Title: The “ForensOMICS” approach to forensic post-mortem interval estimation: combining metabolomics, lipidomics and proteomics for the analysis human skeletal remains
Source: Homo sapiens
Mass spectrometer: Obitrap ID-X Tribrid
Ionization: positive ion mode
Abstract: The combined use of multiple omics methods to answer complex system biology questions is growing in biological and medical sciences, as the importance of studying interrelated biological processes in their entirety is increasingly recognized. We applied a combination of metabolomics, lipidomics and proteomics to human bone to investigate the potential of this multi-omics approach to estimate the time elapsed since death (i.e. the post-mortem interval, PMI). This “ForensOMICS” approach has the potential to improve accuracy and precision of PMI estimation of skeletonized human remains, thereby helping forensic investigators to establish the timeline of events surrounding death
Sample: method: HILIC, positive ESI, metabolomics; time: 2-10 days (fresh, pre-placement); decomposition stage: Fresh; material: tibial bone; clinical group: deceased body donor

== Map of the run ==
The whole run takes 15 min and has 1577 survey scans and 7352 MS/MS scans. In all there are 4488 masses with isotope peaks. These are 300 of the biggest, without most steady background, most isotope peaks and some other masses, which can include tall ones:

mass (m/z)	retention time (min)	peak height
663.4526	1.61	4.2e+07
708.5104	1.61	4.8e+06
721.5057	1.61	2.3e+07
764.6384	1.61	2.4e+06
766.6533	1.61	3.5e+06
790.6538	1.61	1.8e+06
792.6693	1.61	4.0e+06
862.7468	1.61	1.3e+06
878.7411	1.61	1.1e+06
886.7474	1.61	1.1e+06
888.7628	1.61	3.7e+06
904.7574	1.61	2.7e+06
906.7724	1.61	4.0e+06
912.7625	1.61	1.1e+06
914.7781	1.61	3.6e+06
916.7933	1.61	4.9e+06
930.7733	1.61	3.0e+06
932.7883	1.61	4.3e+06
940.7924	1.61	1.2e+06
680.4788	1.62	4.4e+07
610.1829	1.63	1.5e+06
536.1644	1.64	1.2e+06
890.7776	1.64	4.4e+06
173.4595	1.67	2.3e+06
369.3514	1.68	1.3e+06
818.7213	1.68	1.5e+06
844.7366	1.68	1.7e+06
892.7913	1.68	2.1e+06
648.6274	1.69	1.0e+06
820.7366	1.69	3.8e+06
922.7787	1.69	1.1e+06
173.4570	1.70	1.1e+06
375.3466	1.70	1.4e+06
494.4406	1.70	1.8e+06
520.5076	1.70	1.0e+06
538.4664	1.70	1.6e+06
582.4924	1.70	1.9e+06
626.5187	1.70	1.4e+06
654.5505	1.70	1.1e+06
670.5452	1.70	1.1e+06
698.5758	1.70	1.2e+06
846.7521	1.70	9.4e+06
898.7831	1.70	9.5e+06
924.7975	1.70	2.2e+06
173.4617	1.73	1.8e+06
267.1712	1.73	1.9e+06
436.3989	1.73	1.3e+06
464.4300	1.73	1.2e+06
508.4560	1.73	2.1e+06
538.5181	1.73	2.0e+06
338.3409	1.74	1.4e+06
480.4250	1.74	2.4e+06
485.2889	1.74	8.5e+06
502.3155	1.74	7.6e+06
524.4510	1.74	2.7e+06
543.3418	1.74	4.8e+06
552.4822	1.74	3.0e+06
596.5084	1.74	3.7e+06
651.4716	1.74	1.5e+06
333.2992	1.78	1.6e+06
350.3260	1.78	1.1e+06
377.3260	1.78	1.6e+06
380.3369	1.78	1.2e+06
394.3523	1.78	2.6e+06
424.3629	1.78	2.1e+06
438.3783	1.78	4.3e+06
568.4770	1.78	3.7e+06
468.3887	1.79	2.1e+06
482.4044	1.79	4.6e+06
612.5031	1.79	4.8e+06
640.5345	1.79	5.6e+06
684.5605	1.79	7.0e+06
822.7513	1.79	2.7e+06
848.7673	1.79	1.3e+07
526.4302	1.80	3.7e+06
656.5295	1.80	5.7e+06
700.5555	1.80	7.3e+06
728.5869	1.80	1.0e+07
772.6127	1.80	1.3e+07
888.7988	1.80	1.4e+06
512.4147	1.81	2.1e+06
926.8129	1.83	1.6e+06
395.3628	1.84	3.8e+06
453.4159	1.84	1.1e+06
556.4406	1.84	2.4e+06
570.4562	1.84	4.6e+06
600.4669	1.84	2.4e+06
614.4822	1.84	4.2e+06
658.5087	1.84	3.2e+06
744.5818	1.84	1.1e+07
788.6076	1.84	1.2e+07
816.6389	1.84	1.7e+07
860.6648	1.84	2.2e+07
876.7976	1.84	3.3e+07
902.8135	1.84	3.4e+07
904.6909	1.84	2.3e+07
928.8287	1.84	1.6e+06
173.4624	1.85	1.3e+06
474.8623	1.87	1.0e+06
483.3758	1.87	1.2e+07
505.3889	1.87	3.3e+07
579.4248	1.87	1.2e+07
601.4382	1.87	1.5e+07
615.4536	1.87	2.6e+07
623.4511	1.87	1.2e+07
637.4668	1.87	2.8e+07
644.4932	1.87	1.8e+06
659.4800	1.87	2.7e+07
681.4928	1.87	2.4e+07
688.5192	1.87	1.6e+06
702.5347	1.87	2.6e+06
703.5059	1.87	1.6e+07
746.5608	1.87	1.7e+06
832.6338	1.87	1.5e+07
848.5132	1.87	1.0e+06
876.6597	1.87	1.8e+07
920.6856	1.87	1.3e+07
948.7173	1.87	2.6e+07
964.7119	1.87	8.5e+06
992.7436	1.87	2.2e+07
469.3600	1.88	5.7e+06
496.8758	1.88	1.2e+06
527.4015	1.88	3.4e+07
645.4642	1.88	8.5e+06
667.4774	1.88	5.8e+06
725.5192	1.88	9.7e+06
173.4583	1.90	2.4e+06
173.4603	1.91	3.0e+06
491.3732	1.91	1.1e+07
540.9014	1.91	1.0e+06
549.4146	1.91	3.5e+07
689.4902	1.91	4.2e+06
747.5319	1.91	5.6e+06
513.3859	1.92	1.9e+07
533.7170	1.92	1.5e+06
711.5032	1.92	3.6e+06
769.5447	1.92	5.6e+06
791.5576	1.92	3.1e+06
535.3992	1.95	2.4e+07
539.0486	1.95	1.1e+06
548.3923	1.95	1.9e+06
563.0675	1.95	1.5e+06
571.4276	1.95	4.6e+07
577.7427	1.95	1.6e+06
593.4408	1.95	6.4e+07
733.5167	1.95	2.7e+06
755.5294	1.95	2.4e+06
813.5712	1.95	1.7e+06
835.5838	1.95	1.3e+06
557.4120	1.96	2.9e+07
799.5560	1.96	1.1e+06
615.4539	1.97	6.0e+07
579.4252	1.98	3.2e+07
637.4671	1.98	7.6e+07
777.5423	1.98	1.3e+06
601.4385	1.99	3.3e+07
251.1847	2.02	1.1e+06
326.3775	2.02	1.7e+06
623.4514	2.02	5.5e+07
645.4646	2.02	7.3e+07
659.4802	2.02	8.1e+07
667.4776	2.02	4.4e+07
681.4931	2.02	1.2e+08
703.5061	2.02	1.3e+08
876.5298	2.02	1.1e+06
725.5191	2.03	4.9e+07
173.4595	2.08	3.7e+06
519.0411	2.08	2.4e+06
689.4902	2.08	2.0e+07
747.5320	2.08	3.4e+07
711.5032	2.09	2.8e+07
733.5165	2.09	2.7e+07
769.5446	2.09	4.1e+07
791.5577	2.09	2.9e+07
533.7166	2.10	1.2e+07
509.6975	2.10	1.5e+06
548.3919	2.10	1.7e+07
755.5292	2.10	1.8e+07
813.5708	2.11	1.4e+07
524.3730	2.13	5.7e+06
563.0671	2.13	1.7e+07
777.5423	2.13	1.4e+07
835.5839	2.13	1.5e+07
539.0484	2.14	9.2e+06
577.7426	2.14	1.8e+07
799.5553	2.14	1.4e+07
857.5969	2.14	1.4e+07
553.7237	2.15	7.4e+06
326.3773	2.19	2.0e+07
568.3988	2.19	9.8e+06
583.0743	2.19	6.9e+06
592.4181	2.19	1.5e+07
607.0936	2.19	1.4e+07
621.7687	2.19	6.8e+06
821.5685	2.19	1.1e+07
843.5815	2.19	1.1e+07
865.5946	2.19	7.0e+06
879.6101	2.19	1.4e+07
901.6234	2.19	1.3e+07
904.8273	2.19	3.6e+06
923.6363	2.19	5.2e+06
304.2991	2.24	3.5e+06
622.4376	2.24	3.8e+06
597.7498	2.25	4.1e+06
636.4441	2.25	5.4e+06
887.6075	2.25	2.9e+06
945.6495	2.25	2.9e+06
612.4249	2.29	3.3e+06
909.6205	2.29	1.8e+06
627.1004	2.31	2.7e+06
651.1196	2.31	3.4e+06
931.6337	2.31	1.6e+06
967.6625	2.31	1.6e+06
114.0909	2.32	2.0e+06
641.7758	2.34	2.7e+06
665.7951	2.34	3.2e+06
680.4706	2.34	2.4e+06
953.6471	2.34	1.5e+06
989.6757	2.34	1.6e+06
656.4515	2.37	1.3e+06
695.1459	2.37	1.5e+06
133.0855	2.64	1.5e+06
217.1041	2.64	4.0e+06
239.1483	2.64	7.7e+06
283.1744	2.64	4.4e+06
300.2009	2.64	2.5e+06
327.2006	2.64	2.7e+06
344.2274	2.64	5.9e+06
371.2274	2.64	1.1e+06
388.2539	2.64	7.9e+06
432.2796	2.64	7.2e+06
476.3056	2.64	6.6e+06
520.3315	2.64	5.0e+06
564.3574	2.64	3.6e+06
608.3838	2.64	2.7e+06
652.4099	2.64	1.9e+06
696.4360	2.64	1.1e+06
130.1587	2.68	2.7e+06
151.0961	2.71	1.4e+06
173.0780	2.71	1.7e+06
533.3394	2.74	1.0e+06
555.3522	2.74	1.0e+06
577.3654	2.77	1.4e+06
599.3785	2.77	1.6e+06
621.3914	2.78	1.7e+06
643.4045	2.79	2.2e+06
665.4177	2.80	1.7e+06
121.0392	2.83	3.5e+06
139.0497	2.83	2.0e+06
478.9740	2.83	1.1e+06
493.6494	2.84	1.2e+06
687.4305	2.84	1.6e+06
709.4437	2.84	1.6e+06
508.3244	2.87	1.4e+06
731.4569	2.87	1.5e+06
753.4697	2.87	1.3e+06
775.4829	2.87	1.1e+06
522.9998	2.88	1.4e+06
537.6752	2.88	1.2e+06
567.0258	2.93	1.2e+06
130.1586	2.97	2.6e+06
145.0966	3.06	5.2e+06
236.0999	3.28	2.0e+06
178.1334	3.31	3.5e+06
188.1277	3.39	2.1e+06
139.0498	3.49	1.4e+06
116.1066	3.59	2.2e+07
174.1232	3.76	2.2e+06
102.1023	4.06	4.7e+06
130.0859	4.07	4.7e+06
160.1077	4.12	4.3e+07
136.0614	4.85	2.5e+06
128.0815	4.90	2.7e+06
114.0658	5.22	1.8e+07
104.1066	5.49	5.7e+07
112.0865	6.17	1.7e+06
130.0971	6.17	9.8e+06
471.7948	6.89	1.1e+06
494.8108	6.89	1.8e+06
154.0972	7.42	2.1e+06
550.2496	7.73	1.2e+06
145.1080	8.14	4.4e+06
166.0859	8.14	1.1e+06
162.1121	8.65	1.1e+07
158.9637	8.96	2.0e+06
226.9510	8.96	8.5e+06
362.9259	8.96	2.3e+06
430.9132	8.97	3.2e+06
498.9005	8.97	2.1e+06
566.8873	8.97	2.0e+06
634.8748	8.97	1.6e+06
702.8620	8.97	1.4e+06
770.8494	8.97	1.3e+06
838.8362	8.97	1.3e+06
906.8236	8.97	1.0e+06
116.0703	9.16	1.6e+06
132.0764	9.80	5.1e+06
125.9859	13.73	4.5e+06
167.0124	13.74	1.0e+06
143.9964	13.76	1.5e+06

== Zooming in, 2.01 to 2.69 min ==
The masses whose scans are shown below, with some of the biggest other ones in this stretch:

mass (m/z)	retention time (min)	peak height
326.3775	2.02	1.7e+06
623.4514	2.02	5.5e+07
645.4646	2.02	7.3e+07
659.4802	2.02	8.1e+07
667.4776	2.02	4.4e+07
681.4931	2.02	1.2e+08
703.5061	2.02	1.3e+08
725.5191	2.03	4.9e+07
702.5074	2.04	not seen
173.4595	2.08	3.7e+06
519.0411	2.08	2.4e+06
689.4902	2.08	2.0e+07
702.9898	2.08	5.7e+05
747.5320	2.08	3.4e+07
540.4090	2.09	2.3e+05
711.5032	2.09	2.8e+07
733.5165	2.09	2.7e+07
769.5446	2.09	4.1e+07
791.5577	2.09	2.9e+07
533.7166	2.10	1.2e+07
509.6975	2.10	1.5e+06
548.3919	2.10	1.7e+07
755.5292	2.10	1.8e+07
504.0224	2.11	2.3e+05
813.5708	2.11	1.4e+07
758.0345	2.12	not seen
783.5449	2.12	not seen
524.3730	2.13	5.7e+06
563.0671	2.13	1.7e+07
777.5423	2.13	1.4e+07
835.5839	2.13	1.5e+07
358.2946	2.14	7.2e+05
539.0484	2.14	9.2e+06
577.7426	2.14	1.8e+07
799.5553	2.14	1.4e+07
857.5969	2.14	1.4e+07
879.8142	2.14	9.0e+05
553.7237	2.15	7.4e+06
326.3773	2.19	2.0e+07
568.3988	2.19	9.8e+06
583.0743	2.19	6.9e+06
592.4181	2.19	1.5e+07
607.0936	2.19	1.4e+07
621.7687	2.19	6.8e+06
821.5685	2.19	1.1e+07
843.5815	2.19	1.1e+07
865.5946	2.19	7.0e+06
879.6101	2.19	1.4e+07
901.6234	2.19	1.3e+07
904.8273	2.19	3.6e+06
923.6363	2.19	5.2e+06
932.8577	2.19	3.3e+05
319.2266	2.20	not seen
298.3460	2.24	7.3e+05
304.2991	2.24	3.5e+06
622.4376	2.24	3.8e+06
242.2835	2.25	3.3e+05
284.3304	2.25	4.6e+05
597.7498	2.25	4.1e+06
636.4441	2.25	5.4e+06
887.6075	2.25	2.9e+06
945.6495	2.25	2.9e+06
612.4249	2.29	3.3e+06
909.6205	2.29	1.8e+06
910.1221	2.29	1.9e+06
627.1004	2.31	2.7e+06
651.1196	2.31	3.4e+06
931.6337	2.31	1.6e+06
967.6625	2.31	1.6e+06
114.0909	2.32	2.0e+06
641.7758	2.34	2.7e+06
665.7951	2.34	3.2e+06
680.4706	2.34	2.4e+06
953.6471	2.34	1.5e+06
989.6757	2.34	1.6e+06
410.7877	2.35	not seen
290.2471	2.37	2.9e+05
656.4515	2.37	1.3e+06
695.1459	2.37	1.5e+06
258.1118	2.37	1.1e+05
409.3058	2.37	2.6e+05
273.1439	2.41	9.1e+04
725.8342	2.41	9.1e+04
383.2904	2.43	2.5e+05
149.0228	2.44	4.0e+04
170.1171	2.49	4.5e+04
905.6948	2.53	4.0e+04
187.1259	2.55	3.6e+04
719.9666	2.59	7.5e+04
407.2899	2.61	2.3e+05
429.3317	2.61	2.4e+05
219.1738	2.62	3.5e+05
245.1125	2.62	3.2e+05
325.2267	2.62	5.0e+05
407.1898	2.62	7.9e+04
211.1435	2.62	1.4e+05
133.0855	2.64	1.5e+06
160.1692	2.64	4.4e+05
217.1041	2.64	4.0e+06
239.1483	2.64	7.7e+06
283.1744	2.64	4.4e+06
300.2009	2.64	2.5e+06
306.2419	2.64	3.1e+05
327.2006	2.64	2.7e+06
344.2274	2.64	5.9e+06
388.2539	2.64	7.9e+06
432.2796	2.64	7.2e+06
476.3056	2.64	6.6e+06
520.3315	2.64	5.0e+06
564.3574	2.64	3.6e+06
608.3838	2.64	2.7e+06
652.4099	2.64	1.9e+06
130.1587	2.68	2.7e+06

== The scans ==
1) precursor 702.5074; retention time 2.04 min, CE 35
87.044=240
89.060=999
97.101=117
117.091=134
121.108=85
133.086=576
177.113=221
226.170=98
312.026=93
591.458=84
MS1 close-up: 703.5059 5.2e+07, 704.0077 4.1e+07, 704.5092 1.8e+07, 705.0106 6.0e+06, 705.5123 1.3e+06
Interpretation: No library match. No confident formula.

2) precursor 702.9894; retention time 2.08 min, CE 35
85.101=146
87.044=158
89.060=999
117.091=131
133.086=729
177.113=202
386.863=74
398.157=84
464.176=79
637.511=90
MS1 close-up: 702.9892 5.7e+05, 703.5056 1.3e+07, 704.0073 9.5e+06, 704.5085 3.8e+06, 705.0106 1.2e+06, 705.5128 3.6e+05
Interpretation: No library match. No confident formula. The spectrum may be mixed.

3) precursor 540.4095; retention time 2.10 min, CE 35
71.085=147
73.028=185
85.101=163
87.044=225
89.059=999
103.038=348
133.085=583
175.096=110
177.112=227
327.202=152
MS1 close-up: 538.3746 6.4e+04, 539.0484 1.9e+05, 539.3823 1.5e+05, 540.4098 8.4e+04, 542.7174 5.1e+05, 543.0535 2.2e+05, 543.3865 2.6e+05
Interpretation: Likely formula C27H54O9 ([M+NH4]+, ion C27H58NO9+). Class: Carboxylic acids and derivatives.
Annotated peaks:
71.085 C5H11+
73.028 C3H5O2+
85.101 C6H13+
87.044 C4H7O2+
89.059 C4H9O2+
103.038 C4H7O3+
133.085 C6H13O3+
175.096 C8H15O4+
177.112 C8H17O4+
Candidates for C27H54O9 [M+NH4]+, with the chance of each:
CCCCCCCCCCCCCOCCOCCOCCOCCOCCOCCOCC(=O)O, p=27%
CCCCCCCCCCCCCOC(=O)COCCOCCOCCOCCOCCOCCO (in silico), p=3%
other, p=70%

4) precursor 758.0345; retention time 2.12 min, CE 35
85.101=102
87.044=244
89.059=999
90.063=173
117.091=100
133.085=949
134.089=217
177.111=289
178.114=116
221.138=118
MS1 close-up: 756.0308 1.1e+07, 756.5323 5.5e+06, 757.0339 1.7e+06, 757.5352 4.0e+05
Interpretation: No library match. No confident formula.

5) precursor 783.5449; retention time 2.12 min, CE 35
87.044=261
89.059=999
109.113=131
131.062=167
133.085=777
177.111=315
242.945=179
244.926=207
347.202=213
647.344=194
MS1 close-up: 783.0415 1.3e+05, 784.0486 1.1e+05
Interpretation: Best ion formula, uncertain: C40H79O14+.
Annotated peaks:
87.044 C4H7O2+
89.059 C4H9O2+
133.085 C6H13O3+
177.111 C8H17O4+

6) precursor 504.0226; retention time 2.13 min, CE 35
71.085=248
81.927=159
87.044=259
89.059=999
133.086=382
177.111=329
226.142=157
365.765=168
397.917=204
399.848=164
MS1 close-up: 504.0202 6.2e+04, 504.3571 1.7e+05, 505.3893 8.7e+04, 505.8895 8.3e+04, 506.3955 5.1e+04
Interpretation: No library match. No confident formula. The spectrum may be mixed.

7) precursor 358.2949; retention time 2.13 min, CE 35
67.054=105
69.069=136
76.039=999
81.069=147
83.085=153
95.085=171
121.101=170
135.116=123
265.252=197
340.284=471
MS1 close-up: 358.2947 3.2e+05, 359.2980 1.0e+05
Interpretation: Ion formula C20H40NO4+; adduct and structure open. Class: Carboxylic acids and derivatives.
Annotated peaks:
67.054 C5H7+
69.069 C5H9+
76.039 C2H6NO2+
81.069 C6H9+
83.085 C6H11+
95.085 C7H11+
121.101 C9H13+
135.116 C10H15+
265.252 C18H33O+ (C2H7NO3 lost)
340.284 C20H38NO3+ (H2O lost)

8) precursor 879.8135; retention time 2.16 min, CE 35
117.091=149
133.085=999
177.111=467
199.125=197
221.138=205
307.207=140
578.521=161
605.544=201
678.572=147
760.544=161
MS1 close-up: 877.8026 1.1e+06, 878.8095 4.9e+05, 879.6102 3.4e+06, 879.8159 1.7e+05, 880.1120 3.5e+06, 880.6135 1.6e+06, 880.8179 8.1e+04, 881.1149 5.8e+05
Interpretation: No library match. No confident formula. The spectrum may be mixed.

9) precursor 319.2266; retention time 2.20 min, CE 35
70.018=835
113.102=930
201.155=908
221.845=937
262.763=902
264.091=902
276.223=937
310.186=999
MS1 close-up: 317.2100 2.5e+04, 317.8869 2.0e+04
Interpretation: Best ion formula, uncertain: C20H31O3+. A better scan would help confirm this. Much of the strong signal is not assigned to this ion.

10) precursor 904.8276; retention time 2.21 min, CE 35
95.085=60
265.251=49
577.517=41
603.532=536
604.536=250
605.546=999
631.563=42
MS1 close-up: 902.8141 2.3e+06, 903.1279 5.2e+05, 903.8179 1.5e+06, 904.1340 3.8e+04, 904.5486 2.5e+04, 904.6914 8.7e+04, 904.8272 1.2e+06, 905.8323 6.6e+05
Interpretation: [M+NH4]+ of TG 54:2, C57H106O6 (rule-based lipid annotation). Only the total of carbons and double bonds is known.
Annotated peaks:
95.085 C7H11+
265.251 C18H33O+
577.517 C37H69O4+
603.532 C39H71O4+
605.546 C39H73O4+
631.563 C41H75O4+

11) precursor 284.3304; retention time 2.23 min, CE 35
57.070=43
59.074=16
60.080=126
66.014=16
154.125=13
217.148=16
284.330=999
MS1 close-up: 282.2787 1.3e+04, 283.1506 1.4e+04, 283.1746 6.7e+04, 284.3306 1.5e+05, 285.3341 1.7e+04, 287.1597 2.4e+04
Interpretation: Ion formula C19H42N+; adduct and structure open. Class: Organonitrogen compounds.
Annotated peaks:
57.070 C4H9+
60.080 C3H10N+
284.330 precursor

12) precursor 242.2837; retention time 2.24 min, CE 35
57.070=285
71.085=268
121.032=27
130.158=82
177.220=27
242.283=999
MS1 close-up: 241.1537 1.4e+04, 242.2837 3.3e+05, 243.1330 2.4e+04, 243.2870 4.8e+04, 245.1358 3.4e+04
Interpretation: Ion formula C16H36N+; adduct and structure open. Class: Organonitrogen compounds.
Annotated peaks:
57.070 C4H9+
71.085 C5H11+
130.158 C8H20N+
242.283 precursor

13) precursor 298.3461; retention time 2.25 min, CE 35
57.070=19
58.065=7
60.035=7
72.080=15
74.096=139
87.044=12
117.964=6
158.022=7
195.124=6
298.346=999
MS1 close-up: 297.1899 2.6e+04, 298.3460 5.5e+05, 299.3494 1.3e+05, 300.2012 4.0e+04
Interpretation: Ion formula C20H44N+; adduct and structure open. Class: Organonitrogen compounds.
Annotated peaks:
57.070 C4H9+
58.065 C3H8N+
72.080 C4H10N+
74.096 C4H12N+
298.346 precursor

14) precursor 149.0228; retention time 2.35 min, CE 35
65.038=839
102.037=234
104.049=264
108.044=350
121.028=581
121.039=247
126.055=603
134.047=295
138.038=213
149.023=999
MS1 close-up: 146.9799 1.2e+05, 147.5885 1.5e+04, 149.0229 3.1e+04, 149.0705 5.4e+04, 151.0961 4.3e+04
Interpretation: Ion formula C8H5O3+; adduct and structure open. The spectrum may be mixed.

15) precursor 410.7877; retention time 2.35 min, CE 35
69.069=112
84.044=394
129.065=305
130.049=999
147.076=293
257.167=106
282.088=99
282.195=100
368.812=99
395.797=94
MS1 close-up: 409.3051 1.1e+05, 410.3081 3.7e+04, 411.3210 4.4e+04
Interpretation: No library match. No confident formula.

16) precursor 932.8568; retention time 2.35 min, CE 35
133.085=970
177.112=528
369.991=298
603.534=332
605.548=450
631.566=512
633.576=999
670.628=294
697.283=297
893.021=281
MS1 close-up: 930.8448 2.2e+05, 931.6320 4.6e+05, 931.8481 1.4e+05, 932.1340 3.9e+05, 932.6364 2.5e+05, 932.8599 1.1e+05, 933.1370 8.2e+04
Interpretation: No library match. No confident formula. The spectrum may be mixed.

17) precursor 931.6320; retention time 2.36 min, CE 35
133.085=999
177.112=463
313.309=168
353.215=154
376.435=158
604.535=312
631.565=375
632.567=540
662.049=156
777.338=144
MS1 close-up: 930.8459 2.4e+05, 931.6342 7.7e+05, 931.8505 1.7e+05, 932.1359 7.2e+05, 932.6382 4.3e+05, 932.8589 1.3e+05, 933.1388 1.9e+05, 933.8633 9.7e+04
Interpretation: Reads as multiply charged ion. This ion alone may not settle the call. The spectrum may be mixed.

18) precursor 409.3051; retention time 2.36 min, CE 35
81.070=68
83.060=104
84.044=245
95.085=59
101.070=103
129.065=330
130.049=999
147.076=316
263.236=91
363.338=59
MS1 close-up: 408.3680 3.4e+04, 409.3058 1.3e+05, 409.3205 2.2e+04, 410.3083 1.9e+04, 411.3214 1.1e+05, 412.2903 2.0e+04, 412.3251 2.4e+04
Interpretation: Tentatively the lipid FA 18:2 amide of glutamine (C23H40N2O4, [M+H]+).
Annotated peaks:
81.070 C6H9+
83.060 C4H7N2+
84.044 C4H6NO+
95.085 C7H11+
101.070 C4H9N2O+
129.065 C5H9N2O2+
130.049 C5H8NO3+
147.076 C5H11N2O3+
263.236 C18H31O+

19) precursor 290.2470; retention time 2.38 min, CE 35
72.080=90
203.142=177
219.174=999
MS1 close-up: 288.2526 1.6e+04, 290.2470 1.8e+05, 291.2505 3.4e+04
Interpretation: Ion formula C19H32NO+; adduct and structure open. Class: Benzene and substituted derivatives.
Annotated peaks:
72.080 C4H10N+
203.142 C14H19O+ (C5H13N lost)
219.174 C15H23O+ (C4H9N lost)

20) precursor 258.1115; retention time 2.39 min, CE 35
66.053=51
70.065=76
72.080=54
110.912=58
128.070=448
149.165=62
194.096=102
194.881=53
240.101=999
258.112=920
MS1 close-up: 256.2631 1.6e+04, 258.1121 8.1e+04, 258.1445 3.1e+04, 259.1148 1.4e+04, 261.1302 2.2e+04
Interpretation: Likely formula C15H15NO3 ([M+H]+, ion C15H16NO3+).
Annotated peaks:
70.065 C4H8N+
72.080 C4H10N+
128.070 C6H10NO2+
194.096 C14H12N+ (CH2O2 + H2O lost)
240.101 C15H14NO2+ (H2O lost)
258.112 precursor
Candidates for C15H15NO3 [M+H]+, with the chance of each:
2-[4-[hydroxy(pyridin-2-yl)methyl]phenyl]propanoic acid, CC(C(=O)O)c1ccc(C(O)c2ccccn2)cc1, p=13%
3-Hydroxymethylmefenamic acid, Cc1c(CO)cccc1Nc1ccccc1C(=O)O, p=7%
other, p=80%

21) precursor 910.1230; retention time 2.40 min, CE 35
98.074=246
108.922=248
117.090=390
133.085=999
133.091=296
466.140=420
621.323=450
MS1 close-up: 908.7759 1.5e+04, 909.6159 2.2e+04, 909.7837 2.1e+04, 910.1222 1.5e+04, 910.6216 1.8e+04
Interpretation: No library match. No confident formula. The spectrum may be mixed.

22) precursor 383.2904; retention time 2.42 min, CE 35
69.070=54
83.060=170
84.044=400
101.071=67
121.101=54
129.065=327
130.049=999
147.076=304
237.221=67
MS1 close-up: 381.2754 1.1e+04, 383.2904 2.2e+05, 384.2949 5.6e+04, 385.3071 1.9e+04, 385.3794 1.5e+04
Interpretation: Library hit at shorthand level: FA 16:1 amide of glutamine | C21H38N2O4 | [M+H]+. Class: N-acyl amide.
Annotated peaks:
69.070 C5H9+
83.060 C4H7N2+
84.044 C4H6NO+
101.071 C4H9N2O+
121.101 C9H13+
129.065 C5H9N2O2+
130.049 C5H8NO3+
147.076 C5H11N2O3+

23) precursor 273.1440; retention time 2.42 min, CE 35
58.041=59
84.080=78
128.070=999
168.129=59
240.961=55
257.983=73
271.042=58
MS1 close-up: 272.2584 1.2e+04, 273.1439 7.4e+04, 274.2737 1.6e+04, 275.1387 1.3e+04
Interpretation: Best ion formula, uncertain: C12H21N2O5+. This ion alone may not settle the call.
Annotated peaks:
84.080 C5H10N+
128.070 C6H10NO2+

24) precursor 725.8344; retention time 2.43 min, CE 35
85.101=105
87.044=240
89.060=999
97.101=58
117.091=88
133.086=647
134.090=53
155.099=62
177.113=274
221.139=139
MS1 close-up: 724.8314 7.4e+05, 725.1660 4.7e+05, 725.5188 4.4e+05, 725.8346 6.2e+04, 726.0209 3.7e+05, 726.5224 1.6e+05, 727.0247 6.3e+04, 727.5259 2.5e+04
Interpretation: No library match. No confident formula. The spectrum may be mixed.

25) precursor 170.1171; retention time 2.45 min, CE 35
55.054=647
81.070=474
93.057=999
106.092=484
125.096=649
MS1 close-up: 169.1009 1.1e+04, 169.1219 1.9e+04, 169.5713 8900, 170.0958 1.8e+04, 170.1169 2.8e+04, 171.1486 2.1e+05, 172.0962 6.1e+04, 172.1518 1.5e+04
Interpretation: Ion formula C9H16NO2+; adduct and structure open.
Annotated peaks:
55.054 C4H7+
81.070 C6H9+ (C3H7NO2 lost)
93.057 C6H7N+•
125.096 C8H13O+ (CH3NO lost)
Candidates, with the chance of each:
Diacetone acrylamide, C=CC(=O)NC(C)(C)CC(C)=O as [M+H]+, p=6%
Cc1ccc(C(C)CC=O)o1 as [M+NH4]+, p=4%
other, p=90%

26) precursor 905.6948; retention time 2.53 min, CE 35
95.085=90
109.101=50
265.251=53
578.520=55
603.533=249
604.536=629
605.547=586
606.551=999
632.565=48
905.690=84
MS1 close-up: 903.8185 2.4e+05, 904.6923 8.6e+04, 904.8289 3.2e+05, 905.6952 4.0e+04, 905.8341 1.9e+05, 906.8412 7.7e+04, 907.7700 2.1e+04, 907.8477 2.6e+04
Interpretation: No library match. No confident formula. The spectrum may be mixed.

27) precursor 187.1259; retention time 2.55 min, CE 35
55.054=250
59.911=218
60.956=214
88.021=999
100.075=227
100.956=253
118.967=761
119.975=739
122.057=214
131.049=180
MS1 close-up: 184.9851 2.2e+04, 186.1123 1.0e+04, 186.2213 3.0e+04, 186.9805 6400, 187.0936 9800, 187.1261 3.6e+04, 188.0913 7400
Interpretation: Ion formula C9H19N2S+; adduct and structure open. A better scan would help confirm this. Much of the strong signal is not assigned to this ion.

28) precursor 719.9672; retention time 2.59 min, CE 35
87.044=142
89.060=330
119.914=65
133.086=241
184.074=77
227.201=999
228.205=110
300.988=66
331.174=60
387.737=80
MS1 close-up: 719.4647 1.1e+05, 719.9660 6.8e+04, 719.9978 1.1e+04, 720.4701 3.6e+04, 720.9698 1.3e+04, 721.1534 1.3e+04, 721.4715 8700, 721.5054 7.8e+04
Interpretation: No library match. No confident formula. The spectrum may be mixed.

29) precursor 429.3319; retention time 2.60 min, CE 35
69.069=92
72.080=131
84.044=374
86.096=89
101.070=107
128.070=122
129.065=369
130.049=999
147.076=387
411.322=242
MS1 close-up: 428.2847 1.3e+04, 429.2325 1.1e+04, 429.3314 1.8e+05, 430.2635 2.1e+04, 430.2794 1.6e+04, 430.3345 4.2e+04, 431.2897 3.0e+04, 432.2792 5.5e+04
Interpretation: Likely formula C23H44N2O5 ([M+H]+, ion C23H45N2O5+). Class: Carboxylic acids and derivatives.
Annotated peaks:
69.069 C5H9+
72.080 C4H10N+
84.044 C4H6NO+
86.096 C5H12N+
101.070 C4H9N2O+
128.070 C6H10NO2+
129.065 C5H9N2O2+
130.049 C5H8NO3+
147.076 C5H11N2O3+
411.322 C23H43N2O4+ (H2O lost)

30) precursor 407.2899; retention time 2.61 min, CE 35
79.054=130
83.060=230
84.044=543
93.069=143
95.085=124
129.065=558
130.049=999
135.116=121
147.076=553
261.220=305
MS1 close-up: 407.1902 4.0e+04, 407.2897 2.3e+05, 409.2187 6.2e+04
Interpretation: [M+H]+ of C23H38N2O4. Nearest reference: FA 18:3 amide of glutamine; the fit is partial. The chain is known only by its carbons and double bonds. Class: N-acyl amide.
Annotated peaks:
79.054 C6H7+
83.060 C4H7N2+
84.044 C4H6NO+
93.069 C7H9+
95.085 C7H11+
129.065 C5H9N2O2+
130.049 C5H8NO3+
135.116 C10H15+
147.076 C5H11N2O3+
261.220 C18H29O+

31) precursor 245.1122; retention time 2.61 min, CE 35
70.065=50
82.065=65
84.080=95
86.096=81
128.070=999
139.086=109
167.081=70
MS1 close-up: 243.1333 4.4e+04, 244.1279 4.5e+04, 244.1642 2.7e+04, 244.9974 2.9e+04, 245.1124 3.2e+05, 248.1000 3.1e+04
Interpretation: Likely formula C10H16N2O5 ([M+H]+, ion C10H17N2O5+). Class: Carboxylic acids and derivatives.
Annotated peaks:
70.065 C4H8N+
82.065 C5H8N+
84.080 C5H10N+
86.096 C5H12N+
128.070 C6H10NO2+
139.086 C7H11N2O+
167.081 C8H11N2O2+ (C2H6O3 lost)

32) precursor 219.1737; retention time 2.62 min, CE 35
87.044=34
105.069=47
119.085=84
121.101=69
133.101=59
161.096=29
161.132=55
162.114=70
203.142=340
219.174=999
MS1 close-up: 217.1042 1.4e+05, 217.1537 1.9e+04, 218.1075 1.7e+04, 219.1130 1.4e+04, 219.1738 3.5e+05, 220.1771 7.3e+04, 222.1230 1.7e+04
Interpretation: Ion formula C15H23O+; adduct and structure open. Class: Benzene and substituted derivatives. May be an in-source fragment.
Annotated peaks:
105.069 C8H9+
119.085 C9H11+
121.101 C9H13+ (C6H10O lost)
133.101 C10H13+ (C5H10O lost)
161.096 C11H13O+ (C4H10 lost)
161.132 C12H17+ (C3H6O lost)
203.142 C14H19O+ (CH4 lost)
219.174 precursor

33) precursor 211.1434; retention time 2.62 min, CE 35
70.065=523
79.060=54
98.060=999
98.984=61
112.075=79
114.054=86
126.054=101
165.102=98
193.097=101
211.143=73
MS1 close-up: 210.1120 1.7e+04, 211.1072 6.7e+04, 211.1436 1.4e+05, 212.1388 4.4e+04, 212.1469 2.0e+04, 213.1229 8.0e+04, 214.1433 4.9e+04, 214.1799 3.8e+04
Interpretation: Ion formula C11H19N2O2+; adduct and structure open. Class: Carboxylic acids and derivatives.
Annotated peaks:
70.065 C4H8N+
98.060 C5H8NO+
112.075 C6H10NO+ (C5H9NO lost)
114.054 C5H8NO2+ (C6H11N lost)
126.054 C6H8NO2+ (C5H11N lost)
165.102 C9H13N2O+ (C2H6O lost)
211.143 precursor

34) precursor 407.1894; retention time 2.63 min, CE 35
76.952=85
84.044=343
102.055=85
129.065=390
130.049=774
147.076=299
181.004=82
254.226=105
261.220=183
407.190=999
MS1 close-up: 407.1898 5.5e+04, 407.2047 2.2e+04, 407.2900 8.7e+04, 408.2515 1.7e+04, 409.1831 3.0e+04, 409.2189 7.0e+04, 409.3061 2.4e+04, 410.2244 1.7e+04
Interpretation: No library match. No confident formula. The spectrum may be mixed.

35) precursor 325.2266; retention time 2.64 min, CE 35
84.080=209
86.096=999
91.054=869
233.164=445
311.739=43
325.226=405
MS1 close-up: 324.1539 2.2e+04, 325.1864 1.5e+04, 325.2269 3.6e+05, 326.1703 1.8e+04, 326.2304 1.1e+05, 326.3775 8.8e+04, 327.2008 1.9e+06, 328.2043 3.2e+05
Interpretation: Ion formula C21H29N2O+; adduct and structure open. Class: Carboxylic acids and derivatives.
Annotated peaks:
84.080 C5H10N+
86.096 C5H12N+
91.054 C7H7+
233.164 C14H21N2O+ (C7H8 lost)
325.226 precursor

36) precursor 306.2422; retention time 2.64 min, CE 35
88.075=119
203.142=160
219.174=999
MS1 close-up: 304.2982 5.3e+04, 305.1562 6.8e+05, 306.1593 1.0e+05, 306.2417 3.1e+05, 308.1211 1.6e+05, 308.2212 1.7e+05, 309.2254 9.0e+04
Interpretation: Ion formula C19H32NO2+; adduct and structure open. Class: Benzene and substituted derivatives.
Annotated peaks:
88.075 C4H10NO+
203.142 C14H19O+
219.174 C15H23O+ (C4H9NO lost)

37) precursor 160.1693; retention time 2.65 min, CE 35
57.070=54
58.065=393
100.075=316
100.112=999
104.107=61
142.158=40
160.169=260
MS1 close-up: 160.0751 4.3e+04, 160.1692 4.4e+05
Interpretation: Likely formula C9H21NO ([M+H]+, ion C9H22NO+).
Annotated peaks:
57.070 C4H9+
58.065 C3H8N+
100.112 C6H14N+ (C3H8O lost)
104.107 C5H14NO+ (C4H8 lost)
142.158 C9H20N+ (H2O lost)
160.169 precursor
Candidates for C9H21NO [M+H]+, with the chance of each:
4-[butyl(methyl)amino]butan-2-ol, CCCCN(C)CCC(C)O (in silico), p=15%
other, p=85%

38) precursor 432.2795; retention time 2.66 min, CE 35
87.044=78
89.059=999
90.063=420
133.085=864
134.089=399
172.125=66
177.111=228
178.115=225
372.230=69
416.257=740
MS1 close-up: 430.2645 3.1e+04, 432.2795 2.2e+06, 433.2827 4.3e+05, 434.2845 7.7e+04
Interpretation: [M+NH4]+ of C18H38O10: Nonaethylene glycol, OCCOCCOCCOCCOCCOCCOCCOCCOCCO, or an isomer much like it. Class: Organooxygen compounds.
Annotated peaks:
87.044 C4H7O2+
89.059 C4H9O2+
133.085 C6H13O3+
177.111 C8H17O4+
Candidates for C18H38O10 [M+NH4]+, with the chance of each:
Nonaethylene glycol, OCCOCCOCCOCCOCCOCCOCCOCCOCCO, p=43%
other, p=57%

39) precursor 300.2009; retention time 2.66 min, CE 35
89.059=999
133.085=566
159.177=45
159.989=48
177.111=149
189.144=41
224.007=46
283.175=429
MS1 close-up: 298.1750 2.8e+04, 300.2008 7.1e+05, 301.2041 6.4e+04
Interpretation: C12H26O7, seen as [M+NH4]+; assigned to Hexaethylene glycol, OCCOCCOCCOCCOCCOCCO. Class: Organooxygen compounds.
Annotated peaks:
89.059 C4H9O2+ (*CCOCCO)
133.085 C6H13O3+ (*CCOCCOCCO)
283.175 C12H27O7+ (NH3 lost)
Candidates for C12H26O7 [M+NH4]+, with the chance of each:
Hexaethylene glycol, OCCOCCOCCOCCOCCOCCO, p=93%
other, p=7%

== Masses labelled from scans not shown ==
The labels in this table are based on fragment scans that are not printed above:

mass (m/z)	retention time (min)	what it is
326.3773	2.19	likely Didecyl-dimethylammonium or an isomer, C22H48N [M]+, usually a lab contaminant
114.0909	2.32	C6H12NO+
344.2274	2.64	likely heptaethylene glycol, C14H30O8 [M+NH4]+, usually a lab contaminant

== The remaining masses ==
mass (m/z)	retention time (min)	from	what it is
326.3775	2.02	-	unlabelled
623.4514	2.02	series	probably a PEG-type polymer or detergent, in a series with steps of C2H4O
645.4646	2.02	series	probably a PEG-type polymer or detergent, in a series with steps of C2H4O
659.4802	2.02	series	probably a PEG-type polymer or detergent, in a series with steps of C2H4O
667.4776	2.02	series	probably a PEG-type polymer or detergent, in a series with steps of C2H4O
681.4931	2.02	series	probably a PEG-type polymer or detergent, in a series with steps of C2H4O
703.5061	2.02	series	probably a PEG-type polymer or detergent, in a series with steps of C2H4O
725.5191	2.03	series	probably a PEG-type polymer or detergent, in a series with steps of C2H4O
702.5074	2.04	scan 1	unlabelled
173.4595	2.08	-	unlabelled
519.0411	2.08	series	probably a PEG-type polymer or detergent, in a series with steps of C2H4O
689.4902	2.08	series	probably a PEG-type polymer or detergent, in a series with steps of C2H4O
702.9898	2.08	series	probably a PEG-type polymer or detergent, in a series with steps of C2H4O
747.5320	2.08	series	probably a PEG-type polymer or detergent, in a series with steps of C2H4O
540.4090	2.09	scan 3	probably C27H54O9 [M+NH4]+, in a PEG-type series, so probably a contaminant
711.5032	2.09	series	probably a PEG-type polymer or detergent, in a series with steps of C2H4O
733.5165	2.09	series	probably a PEG-type polymer or detergent, in a series with steps of C2H4O
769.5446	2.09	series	probably a PEG-type polymer or detergent, in a series with steps of C2H4O
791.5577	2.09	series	probably a PEG-type polymer or detergent, in a series with steps of C2H4O
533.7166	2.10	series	probably a PEG-type polymer or detergent, in a series with steps of C2H4O
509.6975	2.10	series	probably a PEG-type polymer or detergent, in a series with steps of C2H4O
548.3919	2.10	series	probably a PEG-type polymer or detergent, in a series with steps of C2H4O
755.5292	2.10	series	probably a PEG-type polymer or detergent, in a series with steps of C2H4O
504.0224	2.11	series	probably a PEG-type polymer or detergent, in a series with steps of C2H4O
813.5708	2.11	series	probably a PEG-type polymer or detergent, in a series with steps of C2H4O
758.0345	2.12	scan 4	unlabelled
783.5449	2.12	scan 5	tentatively C40H79O14+ (not in the survey scan, so doubtful)
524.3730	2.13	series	probably a PEG-type polymer or detergent, in a series with steps of C2H4O
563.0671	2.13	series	probably a PEG-type polymer or detergent, in a series with steps of C2H4O
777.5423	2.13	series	probably a PEG-type polymer or detergent, in a series with steps of C2H4O
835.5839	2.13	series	probably a PEG-type polymer or detergent, in a series with steps of C2H4O
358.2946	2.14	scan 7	C20H40NO4+
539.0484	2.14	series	probably a PEG-type polymer or detergent, in a series with steps of C2H4O
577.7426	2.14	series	probably a PEG-type polymer or detergent, in a series with steps of C2H4O
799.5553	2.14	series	probably a PEG-type polymer or detergent, in a series with steps of C2H4O
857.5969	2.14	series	probably a PEG-type polymer or detergent, in a series with steps of C2H4O
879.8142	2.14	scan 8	unlabelled
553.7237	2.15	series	probably a PEG-type polymer or detergent, in a series with steps of C2H4O
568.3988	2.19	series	probably a PEG-type polymer or detergent, in a series with steps of C2H4O
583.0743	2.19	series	probably a PEG-type polymer or detergent, in a series with steps of C2H4O
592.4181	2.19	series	probably a PEG-type polymer or detergent, in a series with steps of C2H4O
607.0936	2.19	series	probably a PEG-type polymer or detergent, in a series with steps of C2H4O
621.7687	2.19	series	probably a PEG-type polymer or detergent, in a series with steps of C2H4O
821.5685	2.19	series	probably a PEG-type polymer or detergent, in a series with steps of C2H4O
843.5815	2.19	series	probably a PEG-type polymer or detergent, in a series with steps of C2H4O
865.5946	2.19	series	probably a PEG-type polymer or detergent, in a series with steps of C2H4O
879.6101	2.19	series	probably a PEG-type polymer or detergent, in a series with steps of C2H4O
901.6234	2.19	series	probably a PEG-type polymer or detergent, in a series with steps of C2H4O
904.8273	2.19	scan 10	TG 54:2, C57H106O6 [M+NH4]+
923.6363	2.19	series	probably a PEG-type polymer or detergent, in a series with steps of C2H4O
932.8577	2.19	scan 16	unlabelled
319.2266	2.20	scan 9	tentatively C20H31O3+ (the spectrum may be mixed) (not in the survey scan, so doubtful)
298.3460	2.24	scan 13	C20H44N+
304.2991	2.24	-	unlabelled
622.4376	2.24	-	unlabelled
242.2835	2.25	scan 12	C16H36N+
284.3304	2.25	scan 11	C19H42N+
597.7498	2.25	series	probably a PEG-type polymer or detergent, in a series with steps of C2H4O
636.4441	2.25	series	probably a PEG-type polymer or detergent, in a series with steps of C2H4O
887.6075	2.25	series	probably a PEG-type polymer or detergent, in a series with steps of C2H4O
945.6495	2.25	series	probably a PEG-type polymer or detergent, in a series with steps of C2H4O
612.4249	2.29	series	probably a PEG-type polymer or detergent, in a series with steps of C2H4O
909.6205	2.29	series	probably a PEG-type polymer or detergent, in a series with steps of C2H4O
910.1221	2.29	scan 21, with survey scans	probably an isotope peak of 909.6205
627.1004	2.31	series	probably a PEG-type polymer or detergent, in a series with steps of C2H4O
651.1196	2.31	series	probably a PEG-type polymer or detergent, in a series with steps of C2H4O
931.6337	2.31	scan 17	probably a multiply charged ion, in a PEG-type series, so probably a contaminant
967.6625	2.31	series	probably a PEG-type polymer or detergent, in a series with steps of C2H4O
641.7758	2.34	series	probably a PEG-type polymer or detergent, in a series with steps of C2H4O
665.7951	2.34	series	probably a PEG-type polymer or detergent, in a series with steps of C2H4O
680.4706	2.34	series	probably a PEG-type polymer or detergent, in a series with steps of C2H4O
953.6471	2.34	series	probably a PEG-type polymer or detergent, in a series with steps of C2H4O
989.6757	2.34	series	probably a PEG-type polymer or detergent, in a series with steps of C2H4O
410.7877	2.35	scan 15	unlabelled
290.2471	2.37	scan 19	C19H32NO+
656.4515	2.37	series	probably a PEG-type polymer or detergent, in a series with steps of C2H4O
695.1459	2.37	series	probably a PEG-type polymer or detergent, in a series with steps of C2H4O
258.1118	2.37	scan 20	probably C15H15NO3 [M+H]+
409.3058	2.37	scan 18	tentatively FA 18:2 amide of glutamine, C23H40N2O4 [M+H]+
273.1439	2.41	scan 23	tentatively C12H21N2O5+
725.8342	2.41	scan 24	unlabelled
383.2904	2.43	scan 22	putatively FA 16:1 amide of glutamine, C21H38N2O4 [M+H]+
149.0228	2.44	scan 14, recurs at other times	probably C8H5O3+ (the spectrum may be mixed) (perhaps background, or a peak's tail)
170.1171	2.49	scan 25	C9H16NO2+
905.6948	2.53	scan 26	unlabelled
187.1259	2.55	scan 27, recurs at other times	probably C9H19N2S+ (the spectrum may be mixed) (perhaps background, or a peak's tail)
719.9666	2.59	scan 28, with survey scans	probably an isotope peak of 719.4645
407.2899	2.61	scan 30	tentatively FA 18:3 amide of glutamine or an isomer, C23H38N2O4 [M+H]+
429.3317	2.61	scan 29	probably C23H44N2O5 [M+H]+
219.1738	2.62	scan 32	C15H23O+
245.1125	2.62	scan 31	probably C10H16N2O5 [M+H]+
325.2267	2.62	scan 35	C21H29N2O+
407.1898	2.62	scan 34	unlabelled
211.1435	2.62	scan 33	C11H19N2O2+
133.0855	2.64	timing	probably an in-source fragment of the molecule that gives 432.2796 (Nonaethylene glycol or an isomer), usually a lab contaminant
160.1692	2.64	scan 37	probably C9H21NO [M+H]+
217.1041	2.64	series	probably a PEG-type polymer or detergent, in a series with steps of C2H4O
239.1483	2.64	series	probably a PEG-type polymer or detergent, in a series with steps of C2H4O
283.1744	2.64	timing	probably [M+H]+ of the molecule that gives 300.2009 (Hexaethylene glycol), usually a lab contaminant
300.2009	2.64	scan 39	Hexaethylene glycol, C12H26O7 [M+NH4]+, usually a lab contaminant
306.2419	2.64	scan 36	C19H32NO2+
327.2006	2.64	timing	probably [M+H]+ of the molecule that gives 344.2274 (likely heptaethylene glycol), usually a lab contaminant
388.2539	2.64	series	probably a PEG-type polymer or detergent, in a series with steps of C2H4O
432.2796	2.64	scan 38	Nonaethylene glycol or an isomer, C18H38O10 [M+NH4]+, usually a lab contaminant
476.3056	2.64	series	probably a PEG-type polymer or detergent, in a series with steps of C2H4O
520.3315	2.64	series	probably a PEG-type polymer or detergent, in a series with steps of C2H4O
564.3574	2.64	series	probably a PEG-type polymer or detergent, in a series with steps of C2H4O
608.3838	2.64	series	probably a PEG-type polymer or detergent, in a series with steps of C2H4O
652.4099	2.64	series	probably a PEG-type polymer or detergent, in a series with steps of C2H4O
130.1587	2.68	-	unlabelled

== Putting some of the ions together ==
- At 2.64 min, 2 masses probably come from one molecule, Nonaethylene glycol or an isomer (C18H38O10), usually a lab contaminant: 432.2796 [M+NH4]+ and 133.0855 fragment.
- At 2.64 min, 2 masses probably come from one molecule, Hexaethylene glycol (C12H26O7), usually a lab contaminant: 300.2009 [M+NH4]+ and 283.1744 [M+H]+.
- At 2.64 min, 2 masses probably come from one molecule, likely heptaethylene glycol (C14H30O8), usually a lab contaminant: 344.2274 [M+NH4]+ and 327.2006 [M+H]+.